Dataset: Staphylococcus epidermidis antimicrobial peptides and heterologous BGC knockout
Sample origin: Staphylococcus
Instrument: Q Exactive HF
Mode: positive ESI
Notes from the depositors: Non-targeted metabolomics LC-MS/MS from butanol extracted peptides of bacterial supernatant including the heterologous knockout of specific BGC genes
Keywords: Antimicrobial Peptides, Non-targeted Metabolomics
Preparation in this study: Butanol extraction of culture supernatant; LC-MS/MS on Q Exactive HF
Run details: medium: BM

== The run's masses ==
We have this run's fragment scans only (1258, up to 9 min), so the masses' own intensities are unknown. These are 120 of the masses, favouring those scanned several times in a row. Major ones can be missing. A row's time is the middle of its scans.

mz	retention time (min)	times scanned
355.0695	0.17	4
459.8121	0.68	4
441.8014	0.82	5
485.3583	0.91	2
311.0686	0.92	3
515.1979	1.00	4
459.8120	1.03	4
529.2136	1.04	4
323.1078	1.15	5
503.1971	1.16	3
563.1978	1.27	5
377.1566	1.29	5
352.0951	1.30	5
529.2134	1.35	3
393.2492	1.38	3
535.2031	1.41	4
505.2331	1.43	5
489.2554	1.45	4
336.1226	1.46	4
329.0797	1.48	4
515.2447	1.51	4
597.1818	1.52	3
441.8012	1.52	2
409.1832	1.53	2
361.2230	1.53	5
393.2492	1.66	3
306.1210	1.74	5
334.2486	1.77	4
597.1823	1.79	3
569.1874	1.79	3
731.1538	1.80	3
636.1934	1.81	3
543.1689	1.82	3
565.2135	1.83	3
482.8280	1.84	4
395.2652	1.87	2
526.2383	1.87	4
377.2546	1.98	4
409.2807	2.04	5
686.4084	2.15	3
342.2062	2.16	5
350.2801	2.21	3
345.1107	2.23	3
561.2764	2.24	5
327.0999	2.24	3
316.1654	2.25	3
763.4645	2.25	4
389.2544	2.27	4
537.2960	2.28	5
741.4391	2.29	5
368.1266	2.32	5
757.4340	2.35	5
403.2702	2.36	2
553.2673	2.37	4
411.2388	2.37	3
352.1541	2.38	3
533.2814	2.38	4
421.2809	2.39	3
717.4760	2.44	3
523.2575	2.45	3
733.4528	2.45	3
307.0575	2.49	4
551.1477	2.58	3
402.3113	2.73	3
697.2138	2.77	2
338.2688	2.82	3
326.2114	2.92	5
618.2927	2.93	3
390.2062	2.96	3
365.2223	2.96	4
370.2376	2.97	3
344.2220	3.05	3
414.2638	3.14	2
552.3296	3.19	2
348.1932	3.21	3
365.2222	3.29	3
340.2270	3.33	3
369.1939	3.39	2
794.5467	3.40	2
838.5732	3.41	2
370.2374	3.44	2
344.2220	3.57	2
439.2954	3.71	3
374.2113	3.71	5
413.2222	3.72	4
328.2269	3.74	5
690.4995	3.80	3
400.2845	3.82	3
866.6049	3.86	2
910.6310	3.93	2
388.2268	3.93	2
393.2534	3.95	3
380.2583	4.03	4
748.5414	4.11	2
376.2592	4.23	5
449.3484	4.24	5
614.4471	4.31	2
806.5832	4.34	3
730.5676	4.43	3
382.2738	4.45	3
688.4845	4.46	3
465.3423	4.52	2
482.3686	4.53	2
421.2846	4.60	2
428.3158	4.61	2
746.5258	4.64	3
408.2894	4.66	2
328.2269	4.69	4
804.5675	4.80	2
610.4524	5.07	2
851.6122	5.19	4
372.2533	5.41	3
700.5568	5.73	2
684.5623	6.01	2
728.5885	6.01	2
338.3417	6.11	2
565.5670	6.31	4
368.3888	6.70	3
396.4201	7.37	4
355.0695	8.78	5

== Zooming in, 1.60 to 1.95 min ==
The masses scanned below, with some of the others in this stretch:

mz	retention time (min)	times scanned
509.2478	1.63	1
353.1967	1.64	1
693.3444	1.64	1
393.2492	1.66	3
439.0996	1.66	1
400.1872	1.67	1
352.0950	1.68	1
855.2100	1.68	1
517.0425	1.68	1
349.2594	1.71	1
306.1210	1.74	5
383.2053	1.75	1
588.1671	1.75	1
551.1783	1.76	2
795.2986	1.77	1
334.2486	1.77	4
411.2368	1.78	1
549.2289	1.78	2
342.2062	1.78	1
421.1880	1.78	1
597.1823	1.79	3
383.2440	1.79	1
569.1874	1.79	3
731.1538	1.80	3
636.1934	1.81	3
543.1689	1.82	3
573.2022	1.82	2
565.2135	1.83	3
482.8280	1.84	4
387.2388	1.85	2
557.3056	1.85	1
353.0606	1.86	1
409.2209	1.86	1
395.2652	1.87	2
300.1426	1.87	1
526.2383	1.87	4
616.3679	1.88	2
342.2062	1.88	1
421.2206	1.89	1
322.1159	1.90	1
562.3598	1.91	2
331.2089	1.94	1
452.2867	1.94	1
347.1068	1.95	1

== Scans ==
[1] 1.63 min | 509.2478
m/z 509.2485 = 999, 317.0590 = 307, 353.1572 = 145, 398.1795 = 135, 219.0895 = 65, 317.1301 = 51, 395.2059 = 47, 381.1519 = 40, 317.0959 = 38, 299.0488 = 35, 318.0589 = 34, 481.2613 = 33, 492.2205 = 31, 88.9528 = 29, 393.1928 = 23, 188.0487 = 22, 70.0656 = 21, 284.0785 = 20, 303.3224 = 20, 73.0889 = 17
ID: By mass alone: 70.0656 C4H8N+. Tentative formulas, best first: C29H37N2O4S+, score 0.10. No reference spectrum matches.

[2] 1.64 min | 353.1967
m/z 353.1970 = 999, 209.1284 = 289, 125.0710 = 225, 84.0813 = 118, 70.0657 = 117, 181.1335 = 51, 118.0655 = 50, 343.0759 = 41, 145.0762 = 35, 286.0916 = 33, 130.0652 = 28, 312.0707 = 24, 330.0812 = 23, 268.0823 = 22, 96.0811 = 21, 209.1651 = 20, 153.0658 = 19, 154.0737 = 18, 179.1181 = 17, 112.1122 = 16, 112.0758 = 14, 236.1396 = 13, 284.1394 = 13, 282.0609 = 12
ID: By mass alone: 153.0658 C7H9N2O2+, 145.0762 C9H9N2+, 130.0652 C9H8N+, 125.0710 C6H9N2O+, 118.0655 C8H8N+, 112.1122 C7H14N+, 96.0811 C6H10N+, 84.0813 C5H10N+, 70.0657 C4H8N+. Possible markers: 84.0813 (lysine or pipecolate immonium), 70.0657 (proline immonium). Tentative formulas, best first: C20H25N4O2+, score 0.37. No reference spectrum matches.

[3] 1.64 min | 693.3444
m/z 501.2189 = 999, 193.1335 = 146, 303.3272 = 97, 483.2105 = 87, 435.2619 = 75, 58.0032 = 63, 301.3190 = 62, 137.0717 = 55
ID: By mass alone: 137.0717 C7H9N2O+. Tentative formulas, best first: C31H53N2O15+, score 0.11. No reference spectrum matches.

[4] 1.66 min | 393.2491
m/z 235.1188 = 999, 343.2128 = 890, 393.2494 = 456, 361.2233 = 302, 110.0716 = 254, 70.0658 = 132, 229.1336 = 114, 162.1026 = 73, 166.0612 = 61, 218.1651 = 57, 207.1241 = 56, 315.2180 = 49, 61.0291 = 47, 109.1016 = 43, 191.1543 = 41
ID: Best ion formula, uncertain: C20H33N4O4+.
Fragment ions:
  61.0291 C2H5O2+
  70.0658 C4H8N+
  109.1016 C8H13+
  110.0716 C5H8N3+
  162.1026 C9H12N3+
  166.0612 C7H8N3O2+
  191.1543 C12H19N2+
  207.1241 C10H15N4O+ (C10H18O3 lost)
  218.1651 C13H20N3+ (C7H13NO4 lost)
  229.1336 C14H17N2O+ (C6H16N2O3 lost)
  235.1188 C11H15N4O2+ (C9H18O2 lost)
  315.2180 C18H27N4O+ (C2H6O3 lost)
  343.2128 C19H27N4O2+
  361.2233 C19H29N4O3+ (CH4O lost)
  393.2494 C20H33N4O4+ (precursor)

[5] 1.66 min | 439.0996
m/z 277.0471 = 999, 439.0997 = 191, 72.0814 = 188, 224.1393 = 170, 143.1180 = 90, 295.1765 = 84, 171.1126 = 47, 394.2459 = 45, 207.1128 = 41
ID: C21H20NaO9+; most likely C21H20O9 as [M+Na]+. No structure assigned. A better scan would help confirm this.
Fragment ions:
  277.0471 C15H10NaO4+ (C6H10O5 lost)
  439.0997 C21H20NaO9+ (precursor)
Possible structures for C21H20O9 [M+Na]+ (probability):
  Daidzin, O=c1c(-c2ccc(O)cc2)coc2cc(OC3OC(CO)C(O)C(O)C3O)ccc12: 33%
  something else: 67%

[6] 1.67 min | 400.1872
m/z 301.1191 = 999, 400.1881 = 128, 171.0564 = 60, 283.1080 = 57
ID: Tentative formulas, best first: C21H26N3O5+, score 0.09. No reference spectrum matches.

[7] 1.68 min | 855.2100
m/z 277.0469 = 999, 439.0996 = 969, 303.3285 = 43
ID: Appears at about the same time as scan 5, and together they fit one molecule, C21H20O9, as [M+Na]+ there and [2M+Na]+ here. The ion is then C42H40NaO18+.
Fragment ions:
  277.0469 C15H10NaO4+

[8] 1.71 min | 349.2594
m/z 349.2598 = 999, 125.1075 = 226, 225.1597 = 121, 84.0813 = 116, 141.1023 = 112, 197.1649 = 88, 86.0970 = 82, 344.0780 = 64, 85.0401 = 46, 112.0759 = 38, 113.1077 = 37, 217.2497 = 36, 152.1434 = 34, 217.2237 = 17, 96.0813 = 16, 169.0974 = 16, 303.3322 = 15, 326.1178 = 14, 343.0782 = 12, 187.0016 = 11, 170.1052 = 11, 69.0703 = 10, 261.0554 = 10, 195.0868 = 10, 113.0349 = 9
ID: By mass alone: 169.0974 C8H13N2O2+, 152.1434 C10H18N+, 141.1023 C7H13N2O+, 125.1075 C7H13N2+, 113.1077 C6H13N2+, 112.0759 C6H10NO+, 96.0813 C6H10N+, 86.0970 C5H12N+, 85.0401 C3H5N2O+, 84.0813 C5H10N+. Possible markers: 86.0970 (leucine or isoleucine immonium), 84.0813 (lysine or pipecolate immonium). Tentative formulas, best first: C19H33N4O2+, score 0.29. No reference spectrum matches.

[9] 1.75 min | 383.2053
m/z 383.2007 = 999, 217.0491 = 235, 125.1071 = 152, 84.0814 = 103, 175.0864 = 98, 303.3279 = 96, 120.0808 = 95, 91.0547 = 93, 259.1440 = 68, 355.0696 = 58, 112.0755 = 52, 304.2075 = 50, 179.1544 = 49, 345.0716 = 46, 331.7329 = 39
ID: By mass alone: 120.0808 C8H10N+, 112.0755 C6H10NO+, 91.0547 C7H7+, 84.0814 C5H10N+. Possible markers: 120.0808 (phenylalanine immonium), 91.0547 (benzyl or tropylium), 84.0814 (lysine or pipecolate immonium). No formula scored well. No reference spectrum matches.

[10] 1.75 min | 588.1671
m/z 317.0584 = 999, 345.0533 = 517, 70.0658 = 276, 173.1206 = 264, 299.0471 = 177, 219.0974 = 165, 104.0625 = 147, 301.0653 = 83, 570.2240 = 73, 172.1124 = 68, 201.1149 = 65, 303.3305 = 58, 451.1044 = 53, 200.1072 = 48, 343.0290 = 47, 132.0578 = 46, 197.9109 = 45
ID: By mass alone: 172.1124 C12H14N+, 70.0658 C4H8N+. Possible markers: 70.0658 (proline immonium). No formula scored well. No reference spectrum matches.

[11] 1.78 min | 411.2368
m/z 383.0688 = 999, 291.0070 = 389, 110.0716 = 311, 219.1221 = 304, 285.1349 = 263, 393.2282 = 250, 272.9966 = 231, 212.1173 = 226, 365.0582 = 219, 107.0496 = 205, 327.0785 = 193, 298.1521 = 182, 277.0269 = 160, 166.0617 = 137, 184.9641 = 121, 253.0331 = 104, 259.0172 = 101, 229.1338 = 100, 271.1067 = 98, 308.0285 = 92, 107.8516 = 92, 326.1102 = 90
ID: Losses from the precursor: H2O to 393.2282. By mass alone: 110.0716 C5H8N3+, 107.0496 C7H7O+. Possible markers: 110.0716 (histidine immonium). No formula scored well. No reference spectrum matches.

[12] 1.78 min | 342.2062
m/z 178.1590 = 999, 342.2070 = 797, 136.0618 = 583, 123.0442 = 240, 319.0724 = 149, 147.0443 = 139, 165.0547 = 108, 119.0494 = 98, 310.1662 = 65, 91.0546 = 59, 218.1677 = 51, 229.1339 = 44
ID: Composition C21H28NO3+; not identified further.
Fragment ions:
  91.0546 C7H7+
  119.0494 C8H7O+
  123.0442 C7H7O2+
  147.0443 C9H7O2+ (C12H21NO lost)
  165.0547 C9H9O3+ (C12H19N lost)
  178.1590 C12H20N+ (C9H8O3 lost)
  342.2070 C21H28NO3+ (precursor)

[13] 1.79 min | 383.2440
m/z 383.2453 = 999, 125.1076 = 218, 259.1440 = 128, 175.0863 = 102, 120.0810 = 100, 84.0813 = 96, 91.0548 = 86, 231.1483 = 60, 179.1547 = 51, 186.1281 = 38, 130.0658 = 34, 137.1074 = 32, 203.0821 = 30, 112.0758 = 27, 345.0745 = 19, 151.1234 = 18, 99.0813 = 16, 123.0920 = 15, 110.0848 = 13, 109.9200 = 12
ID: By mass alone: 151.1234 C9H15N2+, 137.1074 C8H13N2+, 130.0658 C9H8N+, 125.1076 C7H13N2+, 123.0920 C7H11N2+, 120.0810 C8H10N+, 112.0758 C6H10NO+, 91.0548 C7H7+, 84.0813 C5H10N+. Possible markers: 130.0658 (indole methylene), 120.0810 (phenylalanine immonium), 91.0548 (benzyl or tropylium). No formula scored well. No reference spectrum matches.

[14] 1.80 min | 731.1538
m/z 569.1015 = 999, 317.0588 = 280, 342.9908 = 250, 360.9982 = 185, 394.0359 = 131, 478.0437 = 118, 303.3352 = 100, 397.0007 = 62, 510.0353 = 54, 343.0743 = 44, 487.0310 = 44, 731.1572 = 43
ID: Losses from the precursor: C6H10O5 to 569.1015. No formula scored well. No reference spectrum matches.

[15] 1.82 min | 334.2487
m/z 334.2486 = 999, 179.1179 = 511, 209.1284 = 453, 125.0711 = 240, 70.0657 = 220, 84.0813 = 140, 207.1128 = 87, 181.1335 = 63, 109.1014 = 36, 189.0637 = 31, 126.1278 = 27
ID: Tentative formulas, best first: C19H32N3O2+, score 0.68. Top candidate: [M+H]+ of C19H31N3O2. Under C19H32N3O2+: fragments: 209.1284 C11H17N2O2+, 207.1128 C11H15N2O2+, 181.1335 C10H17N2O+, 179.1179 C10H15N2O+, 126.1278 C8H16N+, 125.0711 C6H9N2O+, 109.1014 C8H13+, 84.0813 C5H10N+, 70.0657 C4H8N+. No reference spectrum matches.

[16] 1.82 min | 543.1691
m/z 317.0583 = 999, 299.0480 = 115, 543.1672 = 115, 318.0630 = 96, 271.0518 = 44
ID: Ion C23H26F3N4O8+; neutral C23H25F3N4O8, RDBE 12; structure open.

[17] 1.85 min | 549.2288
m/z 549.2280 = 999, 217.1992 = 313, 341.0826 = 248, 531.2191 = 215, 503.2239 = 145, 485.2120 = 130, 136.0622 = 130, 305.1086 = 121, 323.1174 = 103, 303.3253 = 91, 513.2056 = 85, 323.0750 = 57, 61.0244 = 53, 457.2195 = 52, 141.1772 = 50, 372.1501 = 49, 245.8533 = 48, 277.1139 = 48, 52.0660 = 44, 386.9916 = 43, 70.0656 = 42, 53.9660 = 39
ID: Losses from the precursor: H2O to 531.2191, CH2O2 to 503.2239. By mass alone: 136.0622 C5H6N5+, 70.0656 C4H8N+. Possible markers: 136.0622 (protonated adenine). No formula scored well. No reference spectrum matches.

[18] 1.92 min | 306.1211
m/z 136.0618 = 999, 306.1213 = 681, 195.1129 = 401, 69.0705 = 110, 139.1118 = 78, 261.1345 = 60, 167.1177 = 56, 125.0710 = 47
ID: By mass alone: 139.1118 C9H15O+, 136.0618 C5H6N5+, 69.0705 C5H9+. Possible markers: 136.0618 (protonated adenine). No formula scored well. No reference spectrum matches.

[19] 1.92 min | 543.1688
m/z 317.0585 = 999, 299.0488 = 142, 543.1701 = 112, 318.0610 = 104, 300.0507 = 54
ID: Level 4: C23H25F3N4O8 | [M+H]+.

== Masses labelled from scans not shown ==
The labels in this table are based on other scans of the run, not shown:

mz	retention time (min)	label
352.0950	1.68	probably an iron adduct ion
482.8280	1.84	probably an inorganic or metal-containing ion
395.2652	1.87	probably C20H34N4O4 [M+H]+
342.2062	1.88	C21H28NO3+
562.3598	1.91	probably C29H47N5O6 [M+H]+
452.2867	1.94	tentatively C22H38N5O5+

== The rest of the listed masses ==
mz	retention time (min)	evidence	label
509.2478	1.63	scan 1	unknown
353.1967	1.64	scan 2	unknown
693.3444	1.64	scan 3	unknown
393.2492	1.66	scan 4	tentatively C20H33N4O4+
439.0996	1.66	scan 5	probably C21H20O9 [M+Na]+
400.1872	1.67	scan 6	unknown
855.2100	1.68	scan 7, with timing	probably [2M+Na]+ of the molecule that gives 439.0996 (C21H20O9)
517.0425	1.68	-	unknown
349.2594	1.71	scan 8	unknown
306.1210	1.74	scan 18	unknown
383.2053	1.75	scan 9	unknown
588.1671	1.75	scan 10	unknown
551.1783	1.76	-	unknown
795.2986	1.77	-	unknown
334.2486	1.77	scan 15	unknown
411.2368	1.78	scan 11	unknown
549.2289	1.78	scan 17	unknown
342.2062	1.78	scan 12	C21H28NO3+
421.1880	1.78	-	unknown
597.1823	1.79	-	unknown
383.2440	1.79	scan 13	unknown
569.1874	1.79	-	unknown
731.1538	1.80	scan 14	unknown
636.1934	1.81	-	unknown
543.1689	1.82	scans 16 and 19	probably C23H25F3N4O8 [M+H]+
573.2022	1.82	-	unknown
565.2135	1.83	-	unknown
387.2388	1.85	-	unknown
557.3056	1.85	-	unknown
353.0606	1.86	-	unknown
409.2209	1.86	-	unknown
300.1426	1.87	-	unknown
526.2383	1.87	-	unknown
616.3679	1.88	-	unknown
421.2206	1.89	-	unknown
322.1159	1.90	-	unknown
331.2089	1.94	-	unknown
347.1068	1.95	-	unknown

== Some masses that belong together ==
- At 1.66 min, 2 masses probably come from one molecule, C21H20O9: 439.0996 [M+Na]+ and 855.2100 [2M+Na]+.